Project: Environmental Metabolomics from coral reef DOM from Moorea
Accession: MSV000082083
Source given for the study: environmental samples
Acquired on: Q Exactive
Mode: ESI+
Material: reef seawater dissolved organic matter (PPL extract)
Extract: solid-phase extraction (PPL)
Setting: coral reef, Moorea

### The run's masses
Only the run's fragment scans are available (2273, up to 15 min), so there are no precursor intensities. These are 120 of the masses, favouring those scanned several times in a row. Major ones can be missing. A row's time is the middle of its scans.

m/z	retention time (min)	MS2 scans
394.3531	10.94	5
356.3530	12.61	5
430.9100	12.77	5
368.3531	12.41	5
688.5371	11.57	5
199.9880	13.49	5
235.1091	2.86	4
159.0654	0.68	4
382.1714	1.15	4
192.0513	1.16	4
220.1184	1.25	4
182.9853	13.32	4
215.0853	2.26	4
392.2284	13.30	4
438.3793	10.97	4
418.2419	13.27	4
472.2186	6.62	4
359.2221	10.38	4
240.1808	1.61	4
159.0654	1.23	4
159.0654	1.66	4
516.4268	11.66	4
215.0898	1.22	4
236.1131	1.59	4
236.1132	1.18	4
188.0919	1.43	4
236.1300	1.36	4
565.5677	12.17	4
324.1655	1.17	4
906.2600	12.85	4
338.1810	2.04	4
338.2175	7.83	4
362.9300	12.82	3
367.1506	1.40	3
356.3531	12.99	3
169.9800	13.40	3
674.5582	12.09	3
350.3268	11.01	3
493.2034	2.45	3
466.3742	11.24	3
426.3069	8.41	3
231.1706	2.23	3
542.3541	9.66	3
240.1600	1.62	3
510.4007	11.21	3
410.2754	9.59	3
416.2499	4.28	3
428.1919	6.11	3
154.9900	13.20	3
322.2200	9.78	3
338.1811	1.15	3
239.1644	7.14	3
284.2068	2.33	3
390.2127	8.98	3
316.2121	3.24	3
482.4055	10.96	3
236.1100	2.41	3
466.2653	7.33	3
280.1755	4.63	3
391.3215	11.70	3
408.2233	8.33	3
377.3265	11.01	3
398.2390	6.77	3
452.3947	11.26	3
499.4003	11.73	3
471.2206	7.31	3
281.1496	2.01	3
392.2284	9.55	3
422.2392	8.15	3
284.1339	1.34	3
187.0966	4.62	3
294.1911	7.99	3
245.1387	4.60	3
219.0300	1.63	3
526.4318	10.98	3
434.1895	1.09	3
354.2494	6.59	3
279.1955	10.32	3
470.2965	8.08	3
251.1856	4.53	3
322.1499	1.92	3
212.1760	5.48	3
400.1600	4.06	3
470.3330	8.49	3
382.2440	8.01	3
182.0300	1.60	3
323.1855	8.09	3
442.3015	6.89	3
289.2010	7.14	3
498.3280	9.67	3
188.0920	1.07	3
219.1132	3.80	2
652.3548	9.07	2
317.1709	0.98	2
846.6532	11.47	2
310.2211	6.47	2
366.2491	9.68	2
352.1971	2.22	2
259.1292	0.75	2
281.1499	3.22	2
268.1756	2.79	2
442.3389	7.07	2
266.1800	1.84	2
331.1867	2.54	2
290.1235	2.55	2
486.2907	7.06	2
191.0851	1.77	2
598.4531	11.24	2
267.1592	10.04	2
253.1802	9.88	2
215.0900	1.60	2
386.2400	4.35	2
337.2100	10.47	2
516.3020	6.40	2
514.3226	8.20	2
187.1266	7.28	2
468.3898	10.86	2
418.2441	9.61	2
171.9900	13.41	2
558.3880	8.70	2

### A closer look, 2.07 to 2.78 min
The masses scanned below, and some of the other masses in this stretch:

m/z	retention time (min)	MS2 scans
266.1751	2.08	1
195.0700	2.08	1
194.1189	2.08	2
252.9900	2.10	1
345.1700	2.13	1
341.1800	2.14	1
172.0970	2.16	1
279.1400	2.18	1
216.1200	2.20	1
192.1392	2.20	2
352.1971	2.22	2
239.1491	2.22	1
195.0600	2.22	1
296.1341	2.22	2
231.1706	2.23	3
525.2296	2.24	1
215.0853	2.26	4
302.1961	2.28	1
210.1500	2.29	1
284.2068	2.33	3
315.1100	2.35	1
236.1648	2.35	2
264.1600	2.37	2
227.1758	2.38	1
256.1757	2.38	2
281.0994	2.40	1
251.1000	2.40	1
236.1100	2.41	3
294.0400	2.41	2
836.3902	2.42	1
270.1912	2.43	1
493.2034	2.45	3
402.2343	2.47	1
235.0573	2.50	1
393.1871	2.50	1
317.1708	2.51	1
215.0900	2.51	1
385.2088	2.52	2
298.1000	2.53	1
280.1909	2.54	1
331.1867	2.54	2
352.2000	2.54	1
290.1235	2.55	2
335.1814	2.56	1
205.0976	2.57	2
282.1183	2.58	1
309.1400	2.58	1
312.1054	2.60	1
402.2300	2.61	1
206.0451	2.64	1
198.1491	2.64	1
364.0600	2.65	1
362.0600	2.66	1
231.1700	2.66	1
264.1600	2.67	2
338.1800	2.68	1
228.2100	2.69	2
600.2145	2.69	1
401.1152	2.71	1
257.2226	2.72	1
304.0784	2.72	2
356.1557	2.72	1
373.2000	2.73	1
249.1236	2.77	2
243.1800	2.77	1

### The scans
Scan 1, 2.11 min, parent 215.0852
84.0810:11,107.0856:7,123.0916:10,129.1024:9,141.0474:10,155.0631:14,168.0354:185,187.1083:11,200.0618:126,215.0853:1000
Formula candidates: C9H15N2O2S+ 0.82. If right, neutral C9H14N2O2S, [M+H]+. Assuming C9H15N2O2S+: fragment formulas: 155.0631 C7H11N2S+, 141.0474 C6H9N2S+, 129.1024 C6H13N2O+, 123.0916 C7H11N2+, 84.0810 C5H10N+. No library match.

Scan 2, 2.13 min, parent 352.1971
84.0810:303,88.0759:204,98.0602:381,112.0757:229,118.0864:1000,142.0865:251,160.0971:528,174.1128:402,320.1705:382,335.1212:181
Likely formula C15H29NO8 ([M+H]+, ion C15H30NO8+). (p = 0.95). Likely class: Organooxygen compounds.
Fragment ions: m/z 320.1705 C14H26NO7+ loss of CH4O; m/z 174.1128 C8H16NO3+ loss of C7H14O5; m/z 160.0971 C7H14NO3+ loss of C8H16O5; m/z 142.0865 C7H12NO2+; m/z 118.0864 C5H12NO2+; m/z 112.0757 C6H10NO+; m/z 98.0602 C5H8NO+; m/z 88.0759 C4H10NO+; m/z 84.0810 C5H10N+

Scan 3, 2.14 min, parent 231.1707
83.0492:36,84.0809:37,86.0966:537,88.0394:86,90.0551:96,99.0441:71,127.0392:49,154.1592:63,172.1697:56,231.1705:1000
Likely formula C11H22N2O3 ([M+H]+, ion C11H23N2O3+). (p = 0.86). Likely class: Carboxylic acids and derivatives.
Fragment ions: m/z 231.1705 precursor; m/z 172.1697 C10H22NO+ loss of CHNO2; m/z 154.1592 C10H20N+ loss of CH3NO3; m/z 127.0392 C6H7O3+; m/z 99.0441 C5H7O2+ loss of C6H16N2O; m/z 90.0551 C3H8NO2+ loss of C8H15NO; m/z 88.0394 C3H6NO2+ loss of C8H17NO; m/z 86.0966 C5H12N+ loss of C6H11NO3; m/z 84.0809 C5H10N+ loss of C6H13NO3; m/z 83.0492 C5H7O+ loss of C6H16N2O2

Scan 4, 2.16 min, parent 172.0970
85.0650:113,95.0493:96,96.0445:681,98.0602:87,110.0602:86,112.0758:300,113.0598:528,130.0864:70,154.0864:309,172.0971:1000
Ion formula C8H14NO3+; adduct and structure open. (p = 0.99).
Fragment ions: m/z 172.0971 precursor; m/z 154.0864 C8H12NO2+ loss of H2O; m/z 130.0864 C6H12NO2+ loss of C2H2O; m/z 113.0598 C6H9O2+ loss of C2H5NO; m/z 112.0758 C6H10NO+ loss of C2H4O2; m/z 110.0602 C6H8NO+ loss of C2H6O2; m/z 98.0602 C5H8NO+ loss of C3H6O2; m/z 96.0445 C5H6NO+ loss of C3H8O2; m/z 95.0493 C6H7O+ loss of C2H7NO2; m/z 85.0650 C5H9O+ loss of C3H5NO2

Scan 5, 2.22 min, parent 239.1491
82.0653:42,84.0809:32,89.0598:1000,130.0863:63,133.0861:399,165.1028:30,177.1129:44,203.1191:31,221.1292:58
Ion formula C10H23O6+; adduct and structure open. (p = 1.00). Likely class: Organooxygen compounds. Possibly formed in the source.
Fragment ions: m/z 177.1129 C8H17O4+ loss of C2H6O2; m/z 133.0861 C6H13O3+ loss of C4H10O3; m/z 89.0598 C4H9O2+ loss of C6H14O4

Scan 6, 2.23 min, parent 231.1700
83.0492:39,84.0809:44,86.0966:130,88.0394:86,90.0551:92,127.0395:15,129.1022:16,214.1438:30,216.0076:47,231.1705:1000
Ion formula C11H23N2O3+; adduct and structure open. (p = 0.94).
Fragment ions: m/z 231.1705 precursor; m/z 214.1438 C11H20NO3+ loss of NH3; m/z 129.1022 C6H13N2O+ loss of C5H10O2; m/z 127.0395 C6H7O3+; m/z 90.0551 C3H8NO2+ loss of C8H15NO; m/z 88.0394 C3H6NO2+ loss of C8H17NO; m/z 86.0966 C5H12N+ loss of C6H11NO3; m/z 84.0809 C5H10N+ loss of C6H13NO3; m/z 83.0492 C5H7O+ loss of C6H16N2O2

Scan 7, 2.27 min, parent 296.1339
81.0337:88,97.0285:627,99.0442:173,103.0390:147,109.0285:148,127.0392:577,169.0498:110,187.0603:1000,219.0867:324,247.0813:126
Likely formula C11H18O8 ([M+NH4]+, ion C11H22NO8+). (p = 0.98).
Fragment ions: m/z 247.0813 C10H15O7+; m/z 219.0867 C9H15O6+ loss of C2H7NO2; m/z 187.0603 C8H11O5+; m/z 169.0498 C8H9O4+; m/z 127.0392 C6H7O3+; m/z 109.0285 C6H5O2+; m/z 103.0390 C4H7O3+ loss of C7H15NO5; m/z 99.0442 C5H7O2+ loss of C6H15NO6; m/z 97.0285 C5H5O2+; m/z 81.0337 C5H5O+

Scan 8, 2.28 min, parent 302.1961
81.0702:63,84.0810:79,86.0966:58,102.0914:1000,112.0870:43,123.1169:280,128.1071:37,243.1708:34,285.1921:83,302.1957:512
Likely formula C15H27NO5 ([M+H]+, ion C15H28NO5+). (p = 0.96).
Possible structures for C15H27NO5 [M+H]+ (probability): CC1(C)CC(OC(=O)CCC(=O)O)CC(C)(C)N1CCO: 0.62; CC1(C)CC(O)CC(C)(C)N1CCOC(=O)CCC(=O)O: 0.05; CCON1C(C)(C)CC(OC(=O)CCC(=O)O)CC1(C)C: 0.04; CC(O)N1C(C)(C)CC(OC(=O)CCC(=O)O)CC1(C)C: 0.03; none of these: 0.26
Fragment ions: m/z 302.1957 precursor; m/z 123.1169 C9H15+ loss of C6H13NO5; m/z 102.0914 C5H12NO+; m/z 86.0966 C5H12N+; m/z 84.0810 C5H10N+; m/z 81.0702 C6H9+

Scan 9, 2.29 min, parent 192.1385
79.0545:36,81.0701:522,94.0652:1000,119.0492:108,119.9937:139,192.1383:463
Likely formula C12H17NO ([M+H]+, ion C12H18NO+). (p = 0.97).
Fragment ions: m/z 192.1383 precursor; m/z 119.0492 C8H7O+ loss of C4H11N; m/z 94.0652 C6H8N+ loss of C6H10O; m/z 81.0701 C6H9+ loss of C6H9NO

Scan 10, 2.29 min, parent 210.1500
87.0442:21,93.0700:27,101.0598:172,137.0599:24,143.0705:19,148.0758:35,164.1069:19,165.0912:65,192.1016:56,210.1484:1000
Mass differences fit C2H7N to 165.0912, C2H6O to 164.1069. Low-mass fragments fit 165.0912 C10H13O2+, 164.1069 C10H14NO+, 137.0599 C8H9O2+, 101.0598 C5H9O2+, 93.0700 C7H9+, 87.0442 C4H7O2+. Formula: undetermined. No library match.

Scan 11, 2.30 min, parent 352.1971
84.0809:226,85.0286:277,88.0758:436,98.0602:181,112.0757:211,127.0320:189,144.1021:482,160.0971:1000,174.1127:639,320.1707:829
Ion formula C15H30NO8+; adduct and structure open. (p = 1.00). Likely class: Organooxygen compounds.
Fragment ions: m/z 320.1707 C14H26NO7+ loss of CH4O; m/z 174.1127 C8H16NO3+ loss of C7H14O5; m/z 160.0971 C7H14NO3+ loss of C8H16O5; m/z 144.1021 C7H14NO2+; m/z 112.0757 C6H10NO+; m/z 98.0602 C5H8NO+; m/z 88.0758 C4H10NO+; m/z 85.0286 C4H5O2+; m/z 84.0809 C5H10N+

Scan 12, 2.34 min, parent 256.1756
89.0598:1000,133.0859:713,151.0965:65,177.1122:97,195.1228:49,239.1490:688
pentaethylene glycol, OCCOCCOCCOCCOCCO; C10H22O6, [M+NH4]+. No standard was run. (p = 0.91). Likely class: Organooxygen compounds.
Possible structures for C10H22O6 [M+NH4]+ (probability): pentaethylene glycol, OCCOCCOCCOCCOCCO: 0.91; none of these: 0.09
Fragment ions: m/z 239.1490 C10H23O6+ loss of NH3; m/z 195.1228 C8H19O5+ (piece *OCCOCCOCCOCCO); m/z 177.1122 C8H17O4+ (piece *CCOCCOCCOCCO); m/z 151.0965 C6H15O4+ (piece *OCCOCCOCCO); m/z 133.0859 C6H13O3+ (piece *CCOCCOCCO); m/z 89.0598 C4H9O2+ (piece *CCOCCO)

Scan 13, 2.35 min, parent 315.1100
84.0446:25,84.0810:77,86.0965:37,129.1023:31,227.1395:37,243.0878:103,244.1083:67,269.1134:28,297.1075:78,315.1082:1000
Low-mass fragments fit 129.1023 C6H13N2O+, 86.0965 C5H12N+, 84.0810 C5H10N+, 84.0446 C4H6NO+. Formula: undetermined. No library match.

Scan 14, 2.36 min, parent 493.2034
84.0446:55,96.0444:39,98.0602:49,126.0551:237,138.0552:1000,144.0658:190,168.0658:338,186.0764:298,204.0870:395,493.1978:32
Ion formula C20H33N2O12+; adduct and structure open. (p = 1.00). Likely class: Organooxygen compounds.
Fragment ions: m/z 493.1978 precursor; m/z 204.0870 C8H14NO5+; m/z 186.0764 C8H12NO4+; m/z 168.0658 C8H10NO3+; m/z 144.0658 C6H10NO3+; m/z 138.0552 C7H8NO2+; m/z 126.0551 C6H8NO2+; m/z 98.0602 C5H8NO+; m/z 84.0446 C4H6NO+

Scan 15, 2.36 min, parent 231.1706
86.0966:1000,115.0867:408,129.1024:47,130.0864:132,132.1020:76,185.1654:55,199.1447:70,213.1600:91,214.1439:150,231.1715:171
Likely formula C11H22N2O3 ([M+H]+, ion C11H23N2O3+). (p = 0.96). Likely class: Carboxylic acids and derivatives.
Fragment ions: m/z 231.1715 precursor; m/z 214.1439 C11H20NO3+ loss of NH3; m/z 213.1600 C11H21N2O2+ loss of H2O; m/z 199.1447 C10H19N2O2+ loss of CH4O; m/z 185.1654 C10H21N2O+ loss of CH2O2; m/z 132.1020 C6H14NO2+ loss of C5H9NO; m/z 130.0864 C6H12NO2+ loss of C5H11NO; m/z 129.1024 C6H13N2O+ loss of C5H10O2; m/z 115.0867 C5H11N2O+ loss of C6H12O2; m/z 86.0966 C5H12N+ loss of C6H11NO3

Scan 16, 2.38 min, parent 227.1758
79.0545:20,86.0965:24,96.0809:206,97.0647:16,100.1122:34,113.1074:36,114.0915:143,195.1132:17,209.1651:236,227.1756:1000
Ion formula C12H23N2O2+; adduct and structure open. (p = 1.00).
Fragment ions: m/z 227.1756 precursor; m/z 209.1651 C12H21N2O+ loss of H2O; m/z 114.0915 C6H12NO+ loss of C6H11NO; m/z 113.1074 C6H13N2+ loss of C6H10O2; m/z 100.1122 C6H14N+ loss of C6H9NO2; m/z 97.0647 C6H9O+ loss of C6H14N2O; m/z 96.0809 C6H10N+ loss of C6H13NO2; m/z 86.0965 C5H12N+ loss of C7H11NO2; m/z 79.0545 C6H7+ loss of C6H16N2O2

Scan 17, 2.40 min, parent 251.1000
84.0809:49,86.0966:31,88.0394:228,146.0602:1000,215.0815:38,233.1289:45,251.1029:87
Likely formula C12H14N2O4 ([M+H]+, ion C12H15N2O4+). (p = 0.73).
Possible structures for C12H14N2O4 [M+H]+ (probability): 2-acetamido-4-(2-aminophenyl)-4-oxobutanoic acid, CC(=O)NC(CC(=O)c1ccccc1N)C(=O)O: 0.13; none of these: 0.87
Fragment ions: m/z 251.1029 precursor; m/z 146.0602 C9H8NO+ loss of C3H7NO3; m/z 88.0394 C3H6NO2+ loss of C9H9NO2; m/z 84.0809 C5H10N+ loss of C7H5NO4

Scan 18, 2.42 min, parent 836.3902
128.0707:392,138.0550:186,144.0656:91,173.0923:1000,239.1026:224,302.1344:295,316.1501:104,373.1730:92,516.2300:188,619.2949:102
Likely formula C34H57N7O17 ([M+H]+, ion C34H58N7O17+). (p = 0.77). Likely class: Carboxylic acids and derivatives.
Fragment ions: m/z 619.2949 C25H43N6O12+; m/z 373.1730 C15H25N4O7+; m/z 316.1501 C13H22N3O6+; m/z 302.1344 C12H20N3O6+; m/z 239.1026 C11H15N2O4+; m/z 173.0923 C7H13N2O3+; m/z 144.0656 C6H10NO3+; m/z 138.0550 C7H8NO2+; m/z 128.0707 C6H10NO2+

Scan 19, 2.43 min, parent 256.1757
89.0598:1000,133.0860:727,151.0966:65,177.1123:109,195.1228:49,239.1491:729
pentaethylene glycol, OCCOCCOCCOCCOCCO; C10H22O6, [M+NH4]+. No standard was run. (p = 0.91). Likely class: Organooxygen compounds.
Possible structures for C10H22O6 [M+NH4]+ (probability): pentaethylene glycol, OCCOCCOCCOCCOCCO: 0.91; none of these: 0.09
Fragment ions: m/z 239.1491 C10H23O6+ loss of NH3; m/z 195.1228 C8H19O5+ (piece *OCCOCCOCCOCCO); m/z 177.1123 C8H17O4+ (piece *CCOCCOCCOCCO); m/z 151.0966 C6H15O4+ (piece *OCCOCCOCCO); m/z 133.0860 C6H13O3+ (piece *CCOCCOCCO); m/z 89.0598 C4H9O2+ (piece *CCOCCO)

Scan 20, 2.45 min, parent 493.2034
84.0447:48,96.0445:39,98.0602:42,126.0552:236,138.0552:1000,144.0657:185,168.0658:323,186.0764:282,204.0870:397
Ion formula C20H33N2O12+; adduct and structure open. (p = 1.00). Likely class: Organooxygen compounds.
Fragment ions: m/z 204.0870 C8H14NO5+; m/z 186.0764 C8H12NO4+; m/z 168.0658 C8H10NO3+; m/z 144.0657 C6H10NO3+; m/z 138.0552 C7H8NO2+; m/z 126.0552 C6H8NO2+; m/z 98.0602 C5H8NO+; m/z 84.0447 C4H6NO+

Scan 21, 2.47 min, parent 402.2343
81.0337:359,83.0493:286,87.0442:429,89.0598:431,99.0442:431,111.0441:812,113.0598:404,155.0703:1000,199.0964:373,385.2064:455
Ion formula C16H36NO10+; adduct and structure open. (p = 0.99). Likely class: Organooxygen compounds.
Fragment ions: m/z 385.2064 C16H33O10+ loss of NH3; m/z 199.0964 C10H15O4+; m/z 155.0703 C8H11O3+; m/z 113.0598 C6H9O2+; m/z 111.0441 C6H7O2+; m/z 99.0442 C5H7O2+; m/z 89.0598 C4H9O2+; m/z 87.0442 C4H7O2+; m/z 83.0493 C5H7O+; m/z 81.0337 C5H5O+

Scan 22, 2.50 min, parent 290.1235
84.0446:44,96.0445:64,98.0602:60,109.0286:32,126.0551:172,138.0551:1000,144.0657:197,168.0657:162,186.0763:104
Ion formula C12H20NO7+; adduct and structure open. (p = 1.00). Likely class: Organooxygen compounds.
Fragment ions: m/z 186.0763 C8H12NO4+ loss of C4H8O3; m/z 168.0657 C8H10NO3+ loss of C4H10O4; m/z 144.0657 C6H10NO3+ loss of C6H10O4; m/z 138.0551 C7H8NO2+ loss of C5H12O5; m/z 126.0551 C6H8NO2+ loss of C6H12O5; m/z 98.0602 C5H8NO+ loss of C7H12O6; m/z 96.0445 C5H6NO+ loss of C7H14O6; m/z 84.0446 C4H6NO+

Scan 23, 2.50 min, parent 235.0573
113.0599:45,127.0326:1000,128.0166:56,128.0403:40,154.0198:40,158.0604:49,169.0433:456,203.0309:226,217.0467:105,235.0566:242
Mass differences fit H2O to 217.0467, CH4O to 203.0309. Formula candidates: C8H15N2O2S2+ 0.84. If right, neutral C8H14N2O2S2, [M+H]+. Assuming C8H15N2O2S2+: fragments: 217.0467 C8H13N2OS2+, 203.0309 C7H11N2OS2+, 169.0433 C7H9N2OS+, 128.0166 C5H6NOS+, 127.0326 C5H7N2S+, 113.0599 C6H9O2+. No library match.

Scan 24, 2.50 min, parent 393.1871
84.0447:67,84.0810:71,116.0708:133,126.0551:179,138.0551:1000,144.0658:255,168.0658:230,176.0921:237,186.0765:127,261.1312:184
Likely formula C16H28N2O9 ([M+H]+, ion C16H29N2O9+). (p = 0.84).
Fragment ions: m/z 186.0765 C8H12NO4+; m/z 176.0921 C7H14NO4+; m/z 168.0658 C8H10NO3+; m/z 144.0658 C6H10NO3+; m/z 138.0551 C7H8NO2+; m/z 126.0551 C6H8NO2+; m/z 116.0708 C5H10NO2+; m/z 84.0810 C5H10N+; m/z 84.0447 C4H6NO+

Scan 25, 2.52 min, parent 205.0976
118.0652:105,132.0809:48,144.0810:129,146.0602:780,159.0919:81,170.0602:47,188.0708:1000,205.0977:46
[M+H]+, C11H12N2O2, NC(Cc1c[nH]c2ccccc12)C(=O)O, Tryptophan [level 2] The isomer O=C(O)CNCc1c[nH]c2ccccc12 fits about as well. Belongs to Organoheterocyclic compounds / Indoles and derivatives.
Fragment ions: m/z 205.0977 precursor; m/z 188.0708 C11H10NO2+ loss of NH3; m/z 170.0602 C11H8NO+ loss of H2O + NH3; m/z 159.0919 C10H11N2+ loss of CH2O2; m/z 146.0602 C9H8NO+ loss of C2H5NO; m/z 144.0810 C10H10N+ loss of CH3NO2; m/z 132.0809 C9H10N+ loss of C2H3NO2; m/z 118.0652 C8H8N+ loss of C3H5NO2

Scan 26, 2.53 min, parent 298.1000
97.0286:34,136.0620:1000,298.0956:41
[M+H]+ of C11H15N5O3S; a weak lead is 5'-methylthioadenosine, CSCC1OC(n2cnc3c(N)ncnc32)C(O)C1O or something close to it. (p = 0.54).
Fragment ions: m/z 298.0956 precursor; m/z 136.0620 C5H6N5+ loss of C6H10O3S

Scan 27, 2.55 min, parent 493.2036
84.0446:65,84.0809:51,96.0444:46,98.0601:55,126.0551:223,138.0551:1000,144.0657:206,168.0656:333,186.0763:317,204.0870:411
Ion formula C20H33N2O12+; adduct and structure open. (p = 1.00). Likely class: Organooxygen compounds.
Fragment ions: m/z 204.0870 C8H14NO5+; m/z 186.0763 C8H12NO4+; m/z 168.0656 C8H10NO3+; m/z 144.0657 C6H10NO3+; m/z 138.0551 C7H8NO2+; m/z 126.0551 C6H8NO2+; m/z 98.0601 C5H8NO+; m/z 96.0444 C5H6NO+; m/z 84.0809 C5H10N+; m/z 84.0446 C4H6NO+

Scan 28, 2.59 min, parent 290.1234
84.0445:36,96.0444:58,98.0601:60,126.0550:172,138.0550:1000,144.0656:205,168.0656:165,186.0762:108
Ion formula C12H20NO7+; adduct and structure open. (p = 1.00). Likely class: Organooxygen compounds.
Fragment ions: m/z 186.0762 C8H12NO4+ loss of C4H8O3; m/z 168.0656 C8H10NO3+ loss of C4H10O4; m/z 144.0656 C6H10NO3+ loss of C6H10O4; m/z 138.0550 C7H8NO2+ loss of C5H12O5; m/z 126.0550 C6H8NO2+ loss of C6H12O5; m/z 98.0601 C5H8NO+ loss of C7H12O6; m/z 96.0444 C5H6NO+ loss of C7H14O6

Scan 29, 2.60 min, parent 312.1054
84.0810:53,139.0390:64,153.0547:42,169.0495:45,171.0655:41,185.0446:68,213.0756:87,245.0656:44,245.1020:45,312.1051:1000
Best ion formula, uncertain: C12H19NNaO7+. This ion alone may not settle the call. (p = 0.56).
Fragment ions: m/z 312.1051 precursor; m/z 245.1020 C11H17O6+ loss of CH2NNaO; m/z 245.0656 C10H13O7+ loss of C2H6NNa; m/z 213.0756 C10H13O5+ loss of C2H6NNaO2; m/z 185.0446 C8H9O5+ loss of C4H10NNaO2; m/z 171.0655 C8H11O4+ loss of C4H8NNaO3; m/z 169.0495 C8H9O4+ loss of C4H10NNaO3; m/z 153.0547 C8H9O3+ loss of C4H10NNaO4; m/z 139.0390 C7H7O3+ loss of C5H12NNaO4; m/z 84.0810 C5H10N+

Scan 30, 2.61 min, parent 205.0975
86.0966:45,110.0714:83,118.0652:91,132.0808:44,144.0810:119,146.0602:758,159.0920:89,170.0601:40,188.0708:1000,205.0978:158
Putatively Tryptophan (C11H12N2O2, [M+H]+): NC(Cc1c[nH]c2ccccc12)C(=O)O The isomer O=C(O)CNCc1c[nH]c2ccccc12 fits about as well. (Organoheterocyclic compounds > Indoles and derivatives).
Fragment ions: m/z 205.0978 precursor; m/z 188.0708 C11H10NO2+ loss of NH3; m/z 170.0601 C11H8NO+ loss of H2O + NH3; m/z 159.0920 C10H11N2+ loss of CH2O2; m/z 146.0602 C9H8NO+ loss of C2H5NO; m/z 144.0810 C10H10N+ loss of CH3NO2; m/z 132.0808 C9H10N+ loss of C2H3NO2; m/z 118.0652 C8H8N+ loss of C3H5NO2

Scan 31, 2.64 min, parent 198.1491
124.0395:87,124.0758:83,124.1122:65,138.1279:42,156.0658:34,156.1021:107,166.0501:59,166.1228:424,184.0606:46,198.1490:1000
Ion formula C11H20NO2+; adduct and structure open. (p = 1.00).
Fragment ions: m/z 198.1490 precursor; m/z 166.1228 C10H16NO+ loss of CH4O; m/z 156.1021 C8H14NO2+ loss of C3H6; m/z 138.1279 C9H16N+ loss of C2H4O2; m/z 124.1122 C8H14N+ loss of C3H6O2; m/z 124.0758 C7H10NO+ loss of C4H10O

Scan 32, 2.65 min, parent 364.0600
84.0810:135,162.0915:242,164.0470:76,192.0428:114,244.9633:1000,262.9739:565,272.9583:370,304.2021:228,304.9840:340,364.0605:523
Low-mass fragments fit 84.0810 C5H10N+. Formula: undetermined. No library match.

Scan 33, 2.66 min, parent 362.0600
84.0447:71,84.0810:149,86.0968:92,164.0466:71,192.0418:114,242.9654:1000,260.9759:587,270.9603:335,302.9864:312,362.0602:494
Mass differences fit C3H9N to 302.9864. Low-mass fragments fit 86.0968 C5H12N+, 84.0810 C5H10N+, 84.0447 C4H6NO+. Formula: undetermined. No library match.

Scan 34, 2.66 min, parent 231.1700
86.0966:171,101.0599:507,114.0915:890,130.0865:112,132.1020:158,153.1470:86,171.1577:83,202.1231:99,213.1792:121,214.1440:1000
Likely formula C11H22N2O3 ([M+H]+, ion C11H23N2O3+). (p = 0.96).
Fragment ions: m/z 214.1440 C11H20NO3+ loss of NH3; m/z 132.1020 C6H14NO2+ loss of C5H9NO; m/z 130.0865 C6H12NO2+ loss of C5H11NO; m/z 114.0915 C6H12NO+ loss of C5H11NO2; m/z 101.0599 C5H9O2+ loss of C6H14N2O; m/z 86.0966 C5H12N+ loss of C6H11NO3

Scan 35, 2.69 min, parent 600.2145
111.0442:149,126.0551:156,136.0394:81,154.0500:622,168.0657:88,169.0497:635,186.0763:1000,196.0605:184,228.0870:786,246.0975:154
Ion formula C23H38NO17+; adduct and structure open. (p = 0.98). Likely class: Organooxygen compounds.
Fragment ions: m/z 246.0975 C10H16NO6+; m/z 228.0870 C10H14NO5+; m/z 196.0605 C9H10NO4+; m/z 186.0763 C8H12NO4+; m/z 169.0497 C8H9O4+; m/z 168.0657 C8H10NO3+; m/z 154.0500 C7H8NO3+; m/z 136.0394 C7H6NO2+; m/z 126.0551 C6H8NO2+; m/z 111.0442 C6H7O2+

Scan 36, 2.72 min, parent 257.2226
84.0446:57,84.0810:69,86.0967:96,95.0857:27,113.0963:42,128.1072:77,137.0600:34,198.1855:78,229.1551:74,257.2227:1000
Likely formula C14H28N2O2 ([M+H]+, ion C14H29N2O2+). (p = 0.95).
Fragment ions: m/z 257.2227 precursor; m/z 198.1855 C12H24NO+ loss of C2H5NO; m/z 137.0600 C8H9O2+; m/z 128.1072 C7H14NO+ loss of C7H15NO; m/z 113.0963 C7H13O+ loss of C7H16N2O; m/z 95.0857 C7H11+ loss of C7H18N2O2; m/z 86.0967 C5H12N+ loss of C9H17NO2; m/z 84.0810 C5H10N+ loss of C9H19NO2; m/z 84.0446 C4H6NO+ loss of C10H23NO

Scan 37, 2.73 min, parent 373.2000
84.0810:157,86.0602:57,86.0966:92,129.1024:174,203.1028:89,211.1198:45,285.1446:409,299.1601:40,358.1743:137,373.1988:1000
Low-mass fragments fit 129.1024 C6H13N2O+, 86.0966 C5H12N+, 86.0602 C4H8NO+, 84.0810 C5H10N+. Formula: undetermined. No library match.

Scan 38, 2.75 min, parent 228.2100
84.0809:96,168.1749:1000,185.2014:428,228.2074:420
Likely formula C12H25N3O ([M+H]+, ion C12H26N3O+). (p = 0.82).
Fragment ions: m/z 228.2074 precursor; m/z 185.2014 C11H25N2+ loss of HNCO; m/z 168.1749 C11H22N+ loss of CH4N2O; m/z 84.0809 C5H10N+ loss of C7H16N2O

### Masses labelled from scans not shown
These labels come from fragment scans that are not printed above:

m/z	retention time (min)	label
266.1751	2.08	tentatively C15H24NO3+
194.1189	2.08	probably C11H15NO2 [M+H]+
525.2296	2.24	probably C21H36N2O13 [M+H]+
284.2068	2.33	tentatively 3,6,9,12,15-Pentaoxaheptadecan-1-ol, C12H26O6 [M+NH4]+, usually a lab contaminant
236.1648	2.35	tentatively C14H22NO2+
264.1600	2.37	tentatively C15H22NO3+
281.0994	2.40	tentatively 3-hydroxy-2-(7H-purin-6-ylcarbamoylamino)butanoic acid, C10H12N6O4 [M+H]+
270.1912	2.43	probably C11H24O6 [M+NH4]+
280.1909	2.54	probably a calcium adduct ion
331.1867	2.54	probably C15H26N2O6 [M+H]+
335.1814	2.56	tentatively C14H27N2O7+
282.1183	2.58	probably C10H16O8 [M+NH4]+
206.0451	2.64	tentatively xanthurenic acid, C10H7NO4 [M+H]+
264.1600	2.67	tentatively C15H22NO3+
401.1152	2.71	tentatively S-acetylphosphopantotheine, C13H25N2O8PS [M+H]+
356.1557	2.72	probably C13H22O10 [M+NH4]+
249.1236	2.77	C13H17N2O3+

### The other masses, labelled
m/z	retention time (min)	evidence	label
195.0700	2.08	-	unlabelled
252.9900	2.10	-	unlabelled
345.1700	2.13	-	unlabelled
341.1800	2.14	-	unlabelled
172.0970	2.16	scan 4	C8H14NO3+
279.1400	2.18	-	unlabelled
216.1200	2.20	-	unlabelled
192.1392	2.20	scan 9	probably C12H17NO [M+H]+
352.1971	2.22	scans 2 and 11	probably C15H29NO8 [M+H]+
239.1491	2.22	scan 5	C10H23O6+
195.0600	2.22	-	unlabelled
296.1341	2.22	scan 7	probably C11H18O8 [M+NH4]+
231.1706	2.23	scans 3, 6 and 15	probably C11H22N2O3 [M+H]+
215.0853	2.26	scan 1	unlabelled
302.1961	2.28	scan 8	probably C15H27NO5 [M+H]+
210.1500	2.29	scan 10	unlabelled
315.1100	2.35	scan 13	unlabelled
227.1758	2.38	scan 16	C12H23N2O2+
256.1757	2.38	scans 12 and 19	pentaethylene glycol, C10H22O6 [M+NH4]+, usually a lab contaminant
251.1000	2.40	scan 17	probably C12H14N2O4 [M+H]+
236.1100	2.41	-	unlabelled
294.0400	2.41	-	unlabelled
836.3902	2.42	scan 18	probably C34H57N7O17 [M+H]+
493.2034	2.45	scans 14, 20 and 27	C20H33N2O12+
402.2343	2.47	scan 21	C16H36NO10+
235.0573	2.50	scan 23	unlabelled
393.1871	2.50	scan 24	probably C16H28N2O9 [M+H]+
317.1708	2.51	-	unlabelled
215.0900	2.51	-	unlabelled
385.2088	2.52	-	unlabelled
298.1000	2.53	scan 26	tentatively 5'-methylthioadenosine or an isomer, C11H15N5O3S [M+H]+
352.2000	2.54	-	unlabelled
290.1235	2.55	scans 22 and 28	C12H20NO7+
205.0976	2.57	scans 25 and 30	putatively Tryptophan or an isomer, C11H12N2O2 [M+H]+
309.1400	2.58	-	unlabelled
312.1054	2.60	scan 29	tentatively C12H19NNaO7+
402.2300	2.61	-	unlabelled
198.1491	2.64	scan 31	C11H20NO2+
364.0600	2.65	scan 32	unlabelled
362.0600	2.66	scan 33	unlabelled
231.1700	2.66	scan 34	probably C11H22N2O3 [M+H]+
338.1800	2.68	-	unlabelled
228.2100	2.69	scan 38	probably C12H25N3O [M+H]+
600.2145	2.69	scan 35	C23H38NO17+
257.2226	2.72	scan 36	probably C14H28N2O2 [M+H]+
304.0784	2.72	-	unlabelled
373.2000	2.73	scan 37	unlabelled
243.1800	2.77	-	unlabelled